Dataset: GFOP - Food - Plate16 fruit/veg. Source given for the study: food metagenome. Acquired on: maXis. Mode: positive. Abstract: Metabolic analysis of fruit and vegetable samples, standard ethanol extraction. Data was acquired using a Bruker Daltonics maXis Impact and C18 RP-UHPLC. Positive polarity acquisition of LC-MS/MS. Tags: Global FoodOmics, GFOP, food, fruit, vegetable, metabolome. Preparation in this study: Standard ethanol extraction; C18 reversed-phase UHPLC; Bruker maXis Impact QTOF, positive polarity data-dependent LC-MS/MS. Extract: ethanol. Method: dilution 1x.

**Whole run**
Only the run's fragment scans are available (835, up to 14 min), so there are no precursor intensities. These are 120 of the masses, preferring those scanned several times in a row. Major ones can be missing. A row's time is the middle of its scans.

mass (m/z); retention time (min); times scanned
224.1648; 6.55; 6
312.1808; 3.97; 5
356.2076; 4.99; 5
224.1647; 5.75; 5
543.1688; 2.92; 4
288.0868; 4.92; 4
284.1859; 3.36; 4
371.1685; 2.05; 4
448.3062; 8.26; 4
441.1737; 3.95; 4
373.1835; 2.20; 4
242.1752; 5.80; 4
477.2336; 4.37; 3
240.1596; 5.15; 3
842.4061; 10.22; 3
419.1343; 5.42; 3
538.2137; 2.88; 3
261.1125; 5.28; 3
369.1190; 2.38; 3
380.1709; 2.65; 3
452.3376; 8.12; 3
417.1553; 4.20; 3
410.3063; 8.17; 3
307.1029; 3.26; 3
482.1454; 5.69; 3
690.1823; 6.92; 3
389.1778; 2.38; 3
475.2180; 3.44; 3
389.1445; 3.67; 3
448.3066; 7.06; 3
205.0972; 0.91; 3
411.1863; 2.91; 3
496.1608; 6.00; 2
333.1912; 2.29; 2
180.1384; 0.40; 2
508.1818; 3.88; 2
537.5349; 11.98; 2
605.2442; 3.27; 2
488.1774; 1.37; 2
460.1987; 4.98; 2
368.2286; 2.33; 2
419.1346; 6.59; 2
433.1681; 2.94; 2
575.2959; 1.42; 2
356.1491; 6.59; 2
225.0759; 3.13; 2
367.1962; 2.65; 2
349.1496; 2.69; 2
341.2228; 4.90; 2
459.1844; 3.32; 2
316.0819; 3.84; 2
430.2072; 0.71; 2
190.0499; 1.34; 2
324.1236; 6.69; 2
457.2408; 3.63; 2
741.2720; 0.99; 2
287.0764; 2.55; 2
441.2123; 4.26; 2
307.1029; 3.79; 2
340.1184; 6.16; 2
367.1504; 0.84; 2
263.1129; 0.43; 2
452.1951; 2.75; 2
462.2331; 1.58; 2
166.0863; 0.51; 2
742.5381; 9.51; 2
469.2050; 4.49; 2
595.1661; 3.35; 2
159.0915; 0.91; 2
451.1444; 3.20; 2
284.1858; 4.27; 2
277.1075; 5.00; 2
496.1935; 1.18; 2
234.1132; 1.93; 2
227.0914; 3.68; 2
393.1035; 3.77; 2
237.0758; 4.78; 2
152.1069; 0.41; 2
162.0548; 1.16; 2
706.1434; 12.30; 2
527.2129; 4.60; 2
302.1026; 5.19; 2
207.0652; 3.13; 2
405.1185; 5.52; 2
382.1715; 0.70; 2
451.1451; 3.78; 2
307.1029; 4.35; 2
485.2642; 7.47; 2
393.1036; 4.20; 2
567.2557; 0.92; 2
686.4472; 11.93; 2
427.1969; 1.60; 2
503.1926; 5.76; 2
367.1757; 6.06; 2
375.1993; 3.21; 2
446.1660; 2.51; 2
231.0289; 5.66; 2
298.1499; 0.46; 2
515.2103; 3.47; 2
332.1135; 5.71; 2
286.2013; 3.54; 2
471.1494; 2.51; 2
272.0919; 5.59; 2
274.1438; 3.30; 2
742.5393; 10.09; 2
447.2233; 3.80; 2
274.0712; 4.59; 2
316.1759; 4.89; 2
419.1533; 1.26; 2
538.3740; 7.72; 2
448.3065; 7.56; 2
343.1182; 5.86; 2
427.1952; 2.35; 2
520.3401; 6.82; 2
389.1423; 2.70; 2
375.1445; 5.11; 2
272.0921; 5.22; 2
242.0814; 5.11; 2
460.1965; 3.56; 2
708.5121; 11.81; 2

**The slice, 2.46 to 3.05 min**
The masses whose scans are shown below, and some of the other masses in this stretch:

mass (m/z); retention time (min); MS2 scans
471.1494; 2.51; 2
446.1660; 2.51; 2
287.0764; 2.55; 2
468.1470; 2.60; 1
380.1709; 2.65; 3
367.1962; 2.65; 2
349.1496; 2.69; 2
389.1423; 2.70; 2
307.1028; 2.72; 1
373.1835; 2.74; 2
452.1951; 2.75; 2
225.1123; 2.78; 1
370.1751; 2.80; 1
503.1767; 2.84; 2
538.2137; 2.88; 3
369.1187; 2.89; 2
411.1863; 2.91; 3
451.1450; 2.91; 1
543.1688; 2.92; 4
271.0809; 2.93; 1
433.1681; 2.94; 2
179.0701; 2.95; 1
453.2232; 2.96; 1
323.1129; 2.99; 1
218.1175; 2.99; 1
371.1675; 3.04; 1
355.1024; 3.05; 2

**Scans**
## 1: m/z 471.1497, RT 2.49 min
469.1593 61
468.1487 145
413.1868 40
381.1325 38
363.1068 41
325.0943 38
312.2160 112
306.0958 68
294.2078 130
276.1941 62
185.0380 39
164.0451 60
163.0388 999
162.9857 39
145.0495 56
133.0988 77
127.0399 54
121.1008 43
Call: Ion formula probably C21H27O12+. Confidence 0.51.
Annotated peaks: 121.1008 C9H13+ | 145.0495 C6H9O4+ | 163.0388 C9H7O3+ | 363.1068 C18H19O8+

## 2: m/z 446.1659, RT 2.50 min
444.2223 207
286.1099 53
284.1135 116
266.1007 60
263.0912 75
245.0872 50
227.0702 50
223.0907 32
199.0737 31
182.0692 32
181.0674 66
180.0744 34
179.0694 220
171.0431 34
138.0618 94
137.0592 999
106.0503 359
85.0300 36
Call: Ion C19H28NO11+, likely [M+H]+ of C19H27NO11; structure open. Confidence 0.91.
Annotated peaks: 106.0503 C3H8NO3+ | 137.0592 C8H9O2+ | 179.0694 C10H11O3+ | 227.0702 C14H11O3+ | 245.0872 C7H17O9+ | 263.0912 C14H15O5+ | 284.1135 C13H18NO6+

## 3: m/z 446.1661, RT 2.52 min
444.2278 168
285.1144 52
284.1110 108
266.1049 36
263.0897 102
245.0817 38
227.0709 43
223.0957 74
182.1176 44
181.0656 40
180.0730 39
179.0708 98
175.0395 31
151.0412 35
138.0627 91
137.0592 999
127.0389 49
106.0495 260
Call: Ion C19H28NO11+, likely [M+H]+ of C19H27NO11; structure open. Confidence 0.92.
Annotated peaks: 106.0495 C3H8NO3+ | 127.0389 C6H7O3+ | 137.0592 C8H9O2+ | 179.0708 C10H11O3+ | 181.0656 C13H9O+ | 182.1176 C10H16NO2+ | 223.0957 C12H15O4+ | 227.0709 C14H11O3+

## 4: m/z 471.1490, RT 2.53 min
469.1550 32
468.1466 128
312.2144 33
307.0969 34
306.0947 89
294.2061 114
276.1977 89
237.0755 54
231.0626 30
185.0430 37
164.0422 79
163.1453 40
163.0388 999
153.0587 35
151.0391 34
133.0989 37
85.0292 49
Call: Ion formula probably C21H27O12+. Confidence 0.51.
Annotated peaks: 85.0292 C4H5O2+ | 163.0388 C9H7O3+ | 237.0755 C12H13O5+

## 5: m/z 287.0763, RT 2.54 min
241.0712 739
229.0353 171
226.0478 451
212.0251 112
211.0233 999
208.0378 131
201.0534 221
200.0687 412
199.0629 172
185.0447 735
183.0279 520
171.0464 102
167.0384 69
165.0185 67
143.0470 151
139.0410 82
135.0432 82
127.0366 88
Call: Ion C12H15O8+, likely [M+H]+ of C12H14O8; structure open. Confidence 0.97.
Annotated peaks: 135.0432 C8H7O2+ | 165.0185 C8H5O4+ | 183.0279 C8H7O5+ | 185.0447 C8H9O5+ | 200.0687 C9H12O5+• | 211.0233 C9H7O6+ loss of C3H8O2 | 226.0478 C10H10O6+• | 241.0712 C11H13O6+ loss of CH2O2
Ranked candidates for C12H14O8 [M+H]+: COc1c(O)c(C(=O)C(=O)O)c(OC)c(OC)c1OC (in silico), p=17% | none of these, p=83%

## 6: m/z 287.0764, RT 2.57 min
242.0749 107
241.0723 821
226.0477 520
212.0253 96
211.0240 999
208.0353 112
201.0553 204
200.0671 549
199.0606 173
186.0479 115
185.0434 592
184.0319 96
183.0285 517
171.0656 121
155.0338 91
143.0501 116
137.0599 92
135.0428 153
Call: Ion C12H15O8+, likely [M+H]+ of C12H14O8; structure open. Confidence 0.96.
Annotated peaks: 137.0599 C8H9O2+ | 155.0338 C7H7O4+ | 171.0656 C8H11O4+ | 183.0285 C8H7O5+ | 185.0434 C8H9O5+ | 199.0606 C9H11O5+ loss of C3H4O3 | 200.0671 C9H12O5+• | 211.0240 C9H7O6+ loss of C3H8O2 | 226.0477 C10H10O6+•
Ranked candidates for C12H14O8 [M+H]+: COc1c(O)c(C(=O)C(=O)O)c(OC)c(OC)c1OC (in silico), p=17% | none of these, p=83%

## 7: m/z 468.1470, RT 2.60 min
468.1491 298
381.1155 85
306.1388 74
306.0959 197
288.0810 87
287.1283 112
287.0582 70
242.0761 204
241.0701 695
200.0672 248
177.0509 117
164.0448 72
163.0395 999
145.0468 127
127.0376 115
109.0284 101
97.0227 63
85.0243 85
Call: Ion formula probably C19H27NNaO11+. Another ion of the same compound would help confirm this. Confidence 0.74.
Annotated peaks: 109.0284 C6H5O2+ | 145.0468 C4H10NaO4+ | 163.0395 C9H7O3+ | 200.0672 C10H11NNaO2+ | 241.0701 C11H13O6+ | 287.1283 C17H19O4+ | 306.0959 C15H16NO6+ | 381.1155 C16H22NaO9+ loss of C3H5NO2 | 468.1491 C19H27NNaO11+ (precursor)

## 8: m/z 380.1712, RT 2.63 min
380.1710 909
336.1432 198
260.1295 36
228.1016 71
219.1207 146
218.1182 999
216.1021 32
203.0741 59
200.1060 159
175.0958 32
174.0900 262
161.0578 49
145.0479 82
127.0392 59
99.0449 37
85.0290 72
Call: Ion C19H26NO7+, likely [M+H]+ of C19H25NO7; structure open. Confidence 0.96.
Annotated peaks: 85.0290 C4H5O2+ | 127.0392 C6H7O3+ | 200.1060 C13H14NO+ | 218.1182 C13H16NO2+ | 228.1016 C14H14NO2+ | 336.1432 C17H22NO6+ loss of C2H4O | 380.1710 C19H26NO7+ (precursor)

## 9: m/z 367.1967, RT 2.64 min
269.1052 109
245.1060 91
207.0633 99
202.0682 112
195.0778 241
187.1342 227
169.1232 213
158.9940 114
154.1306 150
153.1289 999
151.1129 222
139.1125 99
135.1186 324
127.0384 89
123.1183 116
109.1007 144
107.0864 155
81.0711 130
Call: Low-mass fragments fit 109.1007 C8H13+. No confident formula. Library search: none.

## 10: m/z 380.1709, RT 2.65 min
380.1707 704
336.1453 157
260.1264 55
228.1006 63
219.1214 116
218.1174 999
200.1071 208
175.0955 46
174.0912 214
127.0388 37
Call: Ion C19H26NO7+, likely [M+H]+ of C19H25NO7; structure open. Confidence 0.97.
Annotated peaks: 174.0912 C11H12NO+ | 200.1071 C13H14NO+ | 218.1174 C13H16NO2+ | 380.1707 C19H26NO7+ (precursor)

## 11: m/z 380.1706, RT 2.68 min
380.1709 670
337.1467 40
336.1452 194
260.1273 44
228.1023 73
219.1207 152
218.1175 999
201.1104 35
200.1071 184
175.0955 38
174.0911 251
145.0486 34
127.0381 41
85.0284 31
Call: Ion C19H26NO7+, likely [M+H]+ of C19H25NO7; structure open. Confidence 0.97.
Annotated peaks: 127.0381 C6H7O3+ | 174.0911 C11H12NO+ | 200.1071 C13H14NO+ | 218.1175 C13H16NO2+ | 228.1023 C14H14NO2+ | 260.1273 C15H18NO3+ | 336.1452 C17H22NO6+ loss of C2H4O | 380.1709 C19H26NO7+ (precursor)

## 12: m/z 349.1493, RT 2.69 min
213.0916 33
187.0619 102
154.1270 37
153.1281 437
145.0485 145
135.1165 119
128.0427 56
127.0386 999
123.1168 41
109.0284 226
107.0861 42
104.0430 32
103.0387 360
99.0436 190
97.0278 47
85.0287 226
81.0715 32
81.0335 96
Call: Ion formula C15H25O9+; adduct and structure open. Confidence 1.00.
Annotated peaks: 81.0335 C5H5O+ | 85.0287 C4H5O2+ | 97.0278 C5H5O2+ | 99.0436 C5H7O2+ | 103.0387 C4H7O3+ | 107.0861 C8H11+ | 109.0284 C6H5O2+ | 123.1168 C9H15+ | 127.0386 C6H7O3+ | 135.1165 C10H15+ | 145.0485 C6H9O4+ | 153.1281 C10H17O+

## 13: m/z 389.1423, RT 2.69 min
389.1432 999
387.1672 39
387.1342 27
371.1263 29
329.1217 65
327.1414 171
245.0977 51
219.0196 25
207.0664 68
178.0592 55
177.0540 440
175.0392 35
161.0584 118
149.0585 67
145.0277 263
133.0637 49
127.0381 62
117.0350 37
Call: Ion C15H26NaO10+, likely [M+Na]+ of C15H26O10; structure open. A better scan would help confirm this. Confidence 0.90.
Annotated peaks: 127.0381 C6H7O3+ | 145.0277 C9H5O2+ | 175.0392 C10H7O3+ | 177.0540 C10H9O3+ | 327.1414 C14H24NaO7+ loss of CH2O3 | 389.1432 C15H26NaO10+ (precursor)
Ranked candidates for C15H26O10 [M+Na]+: CC(C)OC1OC(COC(=O)CC(C)(O)CC(=O)O)C(O)C(O)C1O, p=17% | CC(C)OC1OC(CO)C(OC(=O)CC(C)(O)CC(=O)O)C(O)C1O, p=4% | none of these, p=79%

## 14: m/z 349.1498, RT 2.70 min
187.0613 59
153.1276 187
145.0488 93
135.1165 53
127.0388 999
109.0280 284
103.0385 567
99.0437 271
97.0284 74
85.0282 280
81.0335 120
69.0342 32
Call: Ion formula C15H25O9+; adduct and structure open. Confidence 1.00.
Annotated peaks: 81.0335 C5H5O+ | 85.0282 C4H5O2+ | 97.0284 C5H5O2+ | 99.0437 C5H7O2+ | 103.0385 C4H7O3+ | 109.0280 C6H5O2+ | 127.0388 C6H7O3+ | 135.1165 C10H15+ | 145.0488 C6H9O4+ | 153.1276 C10H17O+

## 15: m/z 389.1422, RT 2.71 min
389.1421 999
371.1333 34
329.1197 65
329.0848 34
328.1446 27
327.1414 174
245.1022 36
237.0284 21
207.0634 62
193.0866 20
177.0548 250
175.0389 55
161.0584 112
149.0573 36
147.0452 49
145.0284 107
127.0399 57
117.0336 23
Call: Ion C15H26NaO10+, likely [M+Na]+ of C15H26O10; structure open. Confidence 0.94.
Annotated peaks: 117.0336 C8H5O+ | 145.0284 C9H5O2+ | 149.0573 C7H10NaO2+ | 175.0389 C10H7O3+ | 177.0548 C10H9O3+ | 193.0866 C11H13O3+ | 207.0634 C9H12NaO4+ | 245.1022 C11H17O6+ | 327.1414 C14H24NaO7+ loss of CH2O3 | 329.0848 C12H18NaO9+ loss of C3H8O | 329.1197 C13H22NaO8+ loss of C2H4O2 | 389.1421 C15H26NaO10+ (precursor)
Ranked candidates for C15H26O10 [M+Na]+: CC(C)OC1OC(COC(=O)CC(C)(O)CC(=O)O)C(O)C(O)C1O, p=21% | CC(C)OC1OC(CO)C(OC(=O)CC(C)(O)CC(=O)O)C(O)C1O, p=5% | none of these, p=74%

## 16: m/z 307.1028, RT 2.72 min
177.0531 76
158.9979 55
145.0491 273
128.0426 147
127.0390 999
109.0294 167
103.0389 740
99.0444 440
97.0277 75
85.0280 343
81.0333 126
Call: Ion formula C12H19O9+; adduct and structure open. Confidence 1.00.
Annotated peaks: 81.0333 C5H5O+ | 85.0280 C4H5O2+ | 97.0277 C5H5O2+ | 99.0444 C5H7O2+ | 103.0389 C4H7O3+ | 127.0390 C6H7O3+ | 145.0491 C6H9O4+

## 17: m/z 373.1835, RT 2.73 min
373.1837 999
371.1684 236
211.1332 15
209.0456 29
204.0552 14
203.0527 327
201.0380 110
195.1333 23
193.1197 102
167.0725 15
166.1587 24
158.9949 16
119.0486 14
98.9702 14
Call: Ion C16H30NaO8+, likely [M+Na]+ of C16H30O8; structure open. Confidence 0.97. Likely class: Fatty Acyls.
Annotated peaks: 119.0486 C8H7O+ | 193.1197 C10H18NaO2+ | 203.0527 C6H12NaO6+ | 211.1332 C12H19O3+ | 373.1837 C16H30NaO8+ (precursor)

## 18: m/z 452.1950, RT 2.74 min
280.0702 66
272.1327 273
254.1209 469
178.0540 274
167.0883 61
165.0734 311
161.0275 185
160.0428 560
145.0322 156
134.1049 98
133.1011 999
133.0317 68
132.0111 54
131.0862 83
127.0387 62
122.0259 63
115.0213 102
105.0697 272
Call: Ion formula probably C19H34NO9S+. Confidence 0.69.
Annotated peaks: 105.0697 C8H9+ | 115.0213 C5H7OS+ | 127.0387 C6H7O3+ | 131.0862 C10H11+ | 132.0111 C4H6NO2S+ | 133.0317 C5H9O2S+ | 133.1011 C10H13+ | 145.0322 C6H9O2S+ | 160.0428 C6H10NO2S+ | 161.0275 C6H9O3S+ | 165.0734 C10H13S+ | 167.0883 C10H15S+ | 178.0540 C6H12NO3S+ | 254.1209 C13H20NO2S+ | 272.1327 C9H22NO8+

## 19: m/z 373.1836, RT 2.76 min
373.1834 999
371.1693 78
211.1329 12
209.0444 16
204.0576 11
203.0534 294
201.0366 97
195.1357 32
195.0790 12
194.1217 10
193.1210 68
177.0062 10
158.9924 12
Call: Ion C16H30NaO8+, likely [M+Na]+ of C16H30O8; structure open. Confidence 0.96. Likely class: Fatty Acyls.
Annotated peaks: 158.9924 C5H3O6+ | 195.1357 C10H20NaO2+ | 201.0366 C6H10NaO6+ | 203.0534 C6H12NaO6+ | 211.1329 C12H19O3+ | 373.1834 C16H30NaO8+ (precursor)

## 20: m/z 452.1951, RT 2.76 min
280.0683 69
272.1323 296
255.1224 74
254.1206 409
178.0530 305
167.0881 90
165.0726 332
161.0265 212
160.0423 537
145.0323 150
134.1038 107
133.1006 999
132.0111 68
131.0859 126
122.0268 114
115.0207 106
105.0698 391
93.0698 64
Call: Ion formula probably C19H34NO9S+. Confidence 0.69.
Annotated peaks: 93.0698 C7H9+ | 105.0698 C8H9+ | 115.0207 C5H7OS+ | 122.0268 C3H8NO2S+ | 131.0859 C10H11+ | 132.0111 C4H6NO2S+ | 133.1006 C10H13+ | 145.0323 C6H9O2S+ | 160.0423 C6H10NO2S+ | 161.0265 C6H9O3S+ | 165.0726 C10H13S+ | 167.0881 C10H15S+ | 178.0530 C6H12NO3S+ | 254.1206 C13H20NO2S+ | 272.1323 C13H22NO3S+

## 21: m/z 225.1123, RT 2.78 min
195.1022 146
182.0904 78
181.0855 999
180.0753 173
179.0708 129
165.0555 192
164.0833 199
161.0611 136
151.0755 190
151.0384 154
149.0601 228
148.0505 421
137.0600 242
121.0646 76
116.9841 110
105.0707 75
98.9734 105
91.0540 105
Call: Ion C12H17O4+, likely [M+H]+ of C12H16O4; structure open. Confidence 0.72.
Annotated peaks: 91.0540 C7H7+ | 105.0707 C8H9+ | 121.0646 C8H9O+ | 137.0600 C8H9O2+ loss of C4H8O2 | 149.0601 C9H9O2+ loss of C3H8O2 | 151.0384 C8H7O3+ loss of C4H10O | 151.0755 C9H11O2+ loss of C3H6O2 | 164.0833 C10H12O2+• | 179.0708 C10H11O3+ loss of C2H6O | 181.0855 C10H13O3+ loss of C2H4O | 195.1022 C11H15O3+ loss of CH2O
Ranked candidates for C12H16O4 [M+H]+: 3-(3,4,5-trimethoxyphenyl)propanal, COc1cc(CCC=O)cc(OC)c1OC, p=14% | none of these, p=86%

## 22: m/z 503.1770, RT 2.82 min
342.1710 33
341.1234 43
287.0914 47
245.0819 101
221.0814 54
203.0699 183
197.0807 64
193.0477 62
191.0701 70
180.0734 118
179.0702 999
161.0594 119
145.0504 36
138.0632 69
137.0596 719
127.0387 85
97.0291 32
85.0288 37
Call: Ion formula probably C22H31O13+. Confidence 0.68.
Annotated peaks: 127.0387 C6H7O3+ | 137.0596 C8H9O2+ | 161.0594 C10H9O2+ | 179.0702 C10H11O3+ | 191.0701 C11H11O3+ | 197.0807 C10H13O4+ | 203.0699 C12H11O3+ | 221.0814 C12H13O4+ | 341.1234 C16H21O8+

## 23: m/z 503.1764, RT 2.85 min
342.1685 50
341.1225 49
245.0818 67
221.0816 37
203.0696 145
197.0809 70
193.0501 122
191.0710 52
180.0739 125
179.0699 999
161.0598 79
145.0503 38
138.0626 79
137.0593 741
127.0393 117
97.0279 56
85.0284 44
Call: Ion formula probably C22H31O13+. Confidence 0.68.
Annotated peaks: 85.0284 C4H5O2+ | 97.0279 C5H5O2+ | 127.0393 C6H7O3+ | 137.0593 C8H9O2+ | 161.0598 C10H9O2+ | 179.0699 C10H11O3+ | 191.0710 C11H11O3+ | 193.0501 C10H9O4+ | 197.0809 C10H13O4+ | 203.0696 C12H11O3+ | 341.1225 C16H21O8+

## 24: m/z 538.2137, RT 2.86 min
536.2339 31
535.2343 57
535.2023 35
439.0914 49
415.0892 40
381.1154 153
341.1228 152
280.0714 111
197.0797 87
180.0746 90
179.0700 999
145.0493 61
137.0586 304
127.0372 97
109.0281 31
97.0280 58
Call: Ion C22H36NO14+, likely [M+NH4]+ of C22H32O14; structure open. Confidence 0.98.
Annotated peaks: 97.0280 C5H5O2+ | 137.0586 C8H9O2+ | 145.0493 C6H9O4+ | 179.0700 C10H11O3+ | 197.0797 C10H13O4+ | 341.1228 C16H21O8+

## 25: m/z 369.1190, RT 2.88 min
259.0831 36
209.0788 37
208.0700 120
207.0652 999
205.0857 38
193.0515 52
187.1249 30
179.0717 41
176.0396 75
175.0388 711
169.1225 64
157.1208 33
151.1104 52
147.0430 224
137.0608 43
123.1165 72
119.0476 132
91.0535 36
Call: Ion C17H21O9+, likely [M+H]+ of C17H20O9; structure open. Confidence 0.87. Likely class: Cinnamic acids and derivatives. A better scan would help confirm this.
Annotated peaks: 123.1165 C9H15+ | 147.0430 C9H7O2+ | 169.1225 C10H17O2+ | 175.0388 C10H7O3+ | 207.0652 C11H11O4+

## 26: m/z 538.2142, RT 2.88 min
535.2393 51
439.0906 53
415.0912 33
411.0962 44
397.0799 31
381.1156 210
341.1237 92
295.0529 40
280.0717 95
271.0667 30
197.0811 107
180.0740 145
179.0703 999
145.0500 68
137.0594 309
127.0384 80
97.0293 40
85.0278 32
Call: Ion C22H36NO14+, likely [M+NH4]+ of C22H32O14; structure open. Confidence 0.98.
Annotated peaks: 97.0293 C5H5O2+ | 127.0384 C6H7O3+ | 137.0594 C8H9O2+ | 145.0500 C6H9O4+ | 179.0703 C10H11O3+ | 197.0811 C10H13O4+ | 341.1237 C16H21O8+

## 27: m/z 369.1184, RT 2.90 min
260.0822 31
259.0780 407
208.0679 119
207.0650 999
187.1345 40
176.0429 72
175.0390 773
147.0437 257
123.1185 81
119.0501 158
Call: Ion C17H21O9+, likely [M+H]+ of C17H20O9; structure open. Confidence 0.92. Likely class: Cinnamic acids and derivatives. A better scan would help confirm this.
Annotated peaks: 147.0437 C9H7O2+ | 175.0390 C10H7O3+ | 207.0650 C11H11O4+

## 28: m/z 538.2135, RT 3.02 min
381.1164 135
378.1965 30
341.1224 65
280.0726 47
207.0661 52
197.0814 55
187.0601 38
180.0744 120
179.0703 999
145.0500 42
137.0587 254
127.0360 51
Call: Ion C22H36NO14+, likely [M+NH4]+ of C22H32O14; structure open. Confidence 0.98.
Annotated peaks: 137.0587 C8H9O2+ | 145.0500 C6H9O4+ | 179.0703 C10H11O3+ | 197.0814 C10H13O4+ | 341.1224 C16H21O8+

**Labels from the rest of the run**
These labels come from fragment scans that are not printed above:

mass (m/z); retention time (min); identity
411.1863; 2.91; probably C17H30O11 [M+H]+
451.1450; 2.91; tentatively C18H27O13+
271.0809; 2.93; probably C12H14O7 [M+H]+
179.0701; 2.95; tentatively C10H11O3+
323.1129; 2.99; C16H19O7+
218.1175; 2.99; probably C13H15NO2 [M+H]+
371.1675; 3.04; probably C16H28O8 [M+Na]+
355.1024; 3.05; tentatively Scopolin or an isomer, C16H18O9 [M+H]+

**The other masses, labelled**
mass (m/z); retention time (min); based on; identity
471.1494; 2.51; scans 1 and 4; tentatively C21H27O12+
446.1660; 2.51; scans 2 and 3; probably C19H27NO11 [M+H]+
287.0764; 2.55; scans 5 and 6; probably C12H14O8 [M+H]+
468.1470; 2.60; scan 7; tentatively C19H27NNaO11+
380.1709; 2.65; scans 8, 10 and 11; probably C19H25NO7 [M+H]+
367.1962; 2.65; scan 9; unassigned
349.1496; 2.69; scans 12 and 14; C15H25O9+
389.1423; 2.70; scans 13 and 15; probably C15H26O10 [M+Na]+
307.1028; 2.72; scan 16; C12H19O9+
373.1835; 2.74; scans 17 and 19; probably C16H30O8 [M+Na]+
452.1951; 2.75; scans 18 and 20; tentatively C19H34NO9S+
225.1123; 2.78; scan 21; probably C12H16O4 [M+H]+
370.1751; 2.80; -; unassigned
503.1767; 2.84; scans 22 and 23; tentatively C22H31O13+
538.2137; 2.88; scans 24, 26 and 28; probably C22H32O14 [M+NH4]+
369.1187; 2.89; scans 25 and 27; probably C17H20O9 [M+H]+
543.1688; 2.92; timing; probably [M+Na]+ of the molecule that gives 538.2137 (C22H32O14)
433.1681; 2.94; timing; probably [M+Na]+ of the molecule that gives 411.1863 (C17H30O11)
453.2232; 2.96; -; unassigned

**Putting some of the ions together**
- At 2.88 min, 2 masses probably come from one molecule, C22H32O14: 538.2137 [M+NH4]+ and 543.1688 [M+Na]+.
- At 2.91 min, 2 masses probably come from one molecule, C17H30O11: 411.1863 [M+H]+ and 433.1681 [M+Na]+.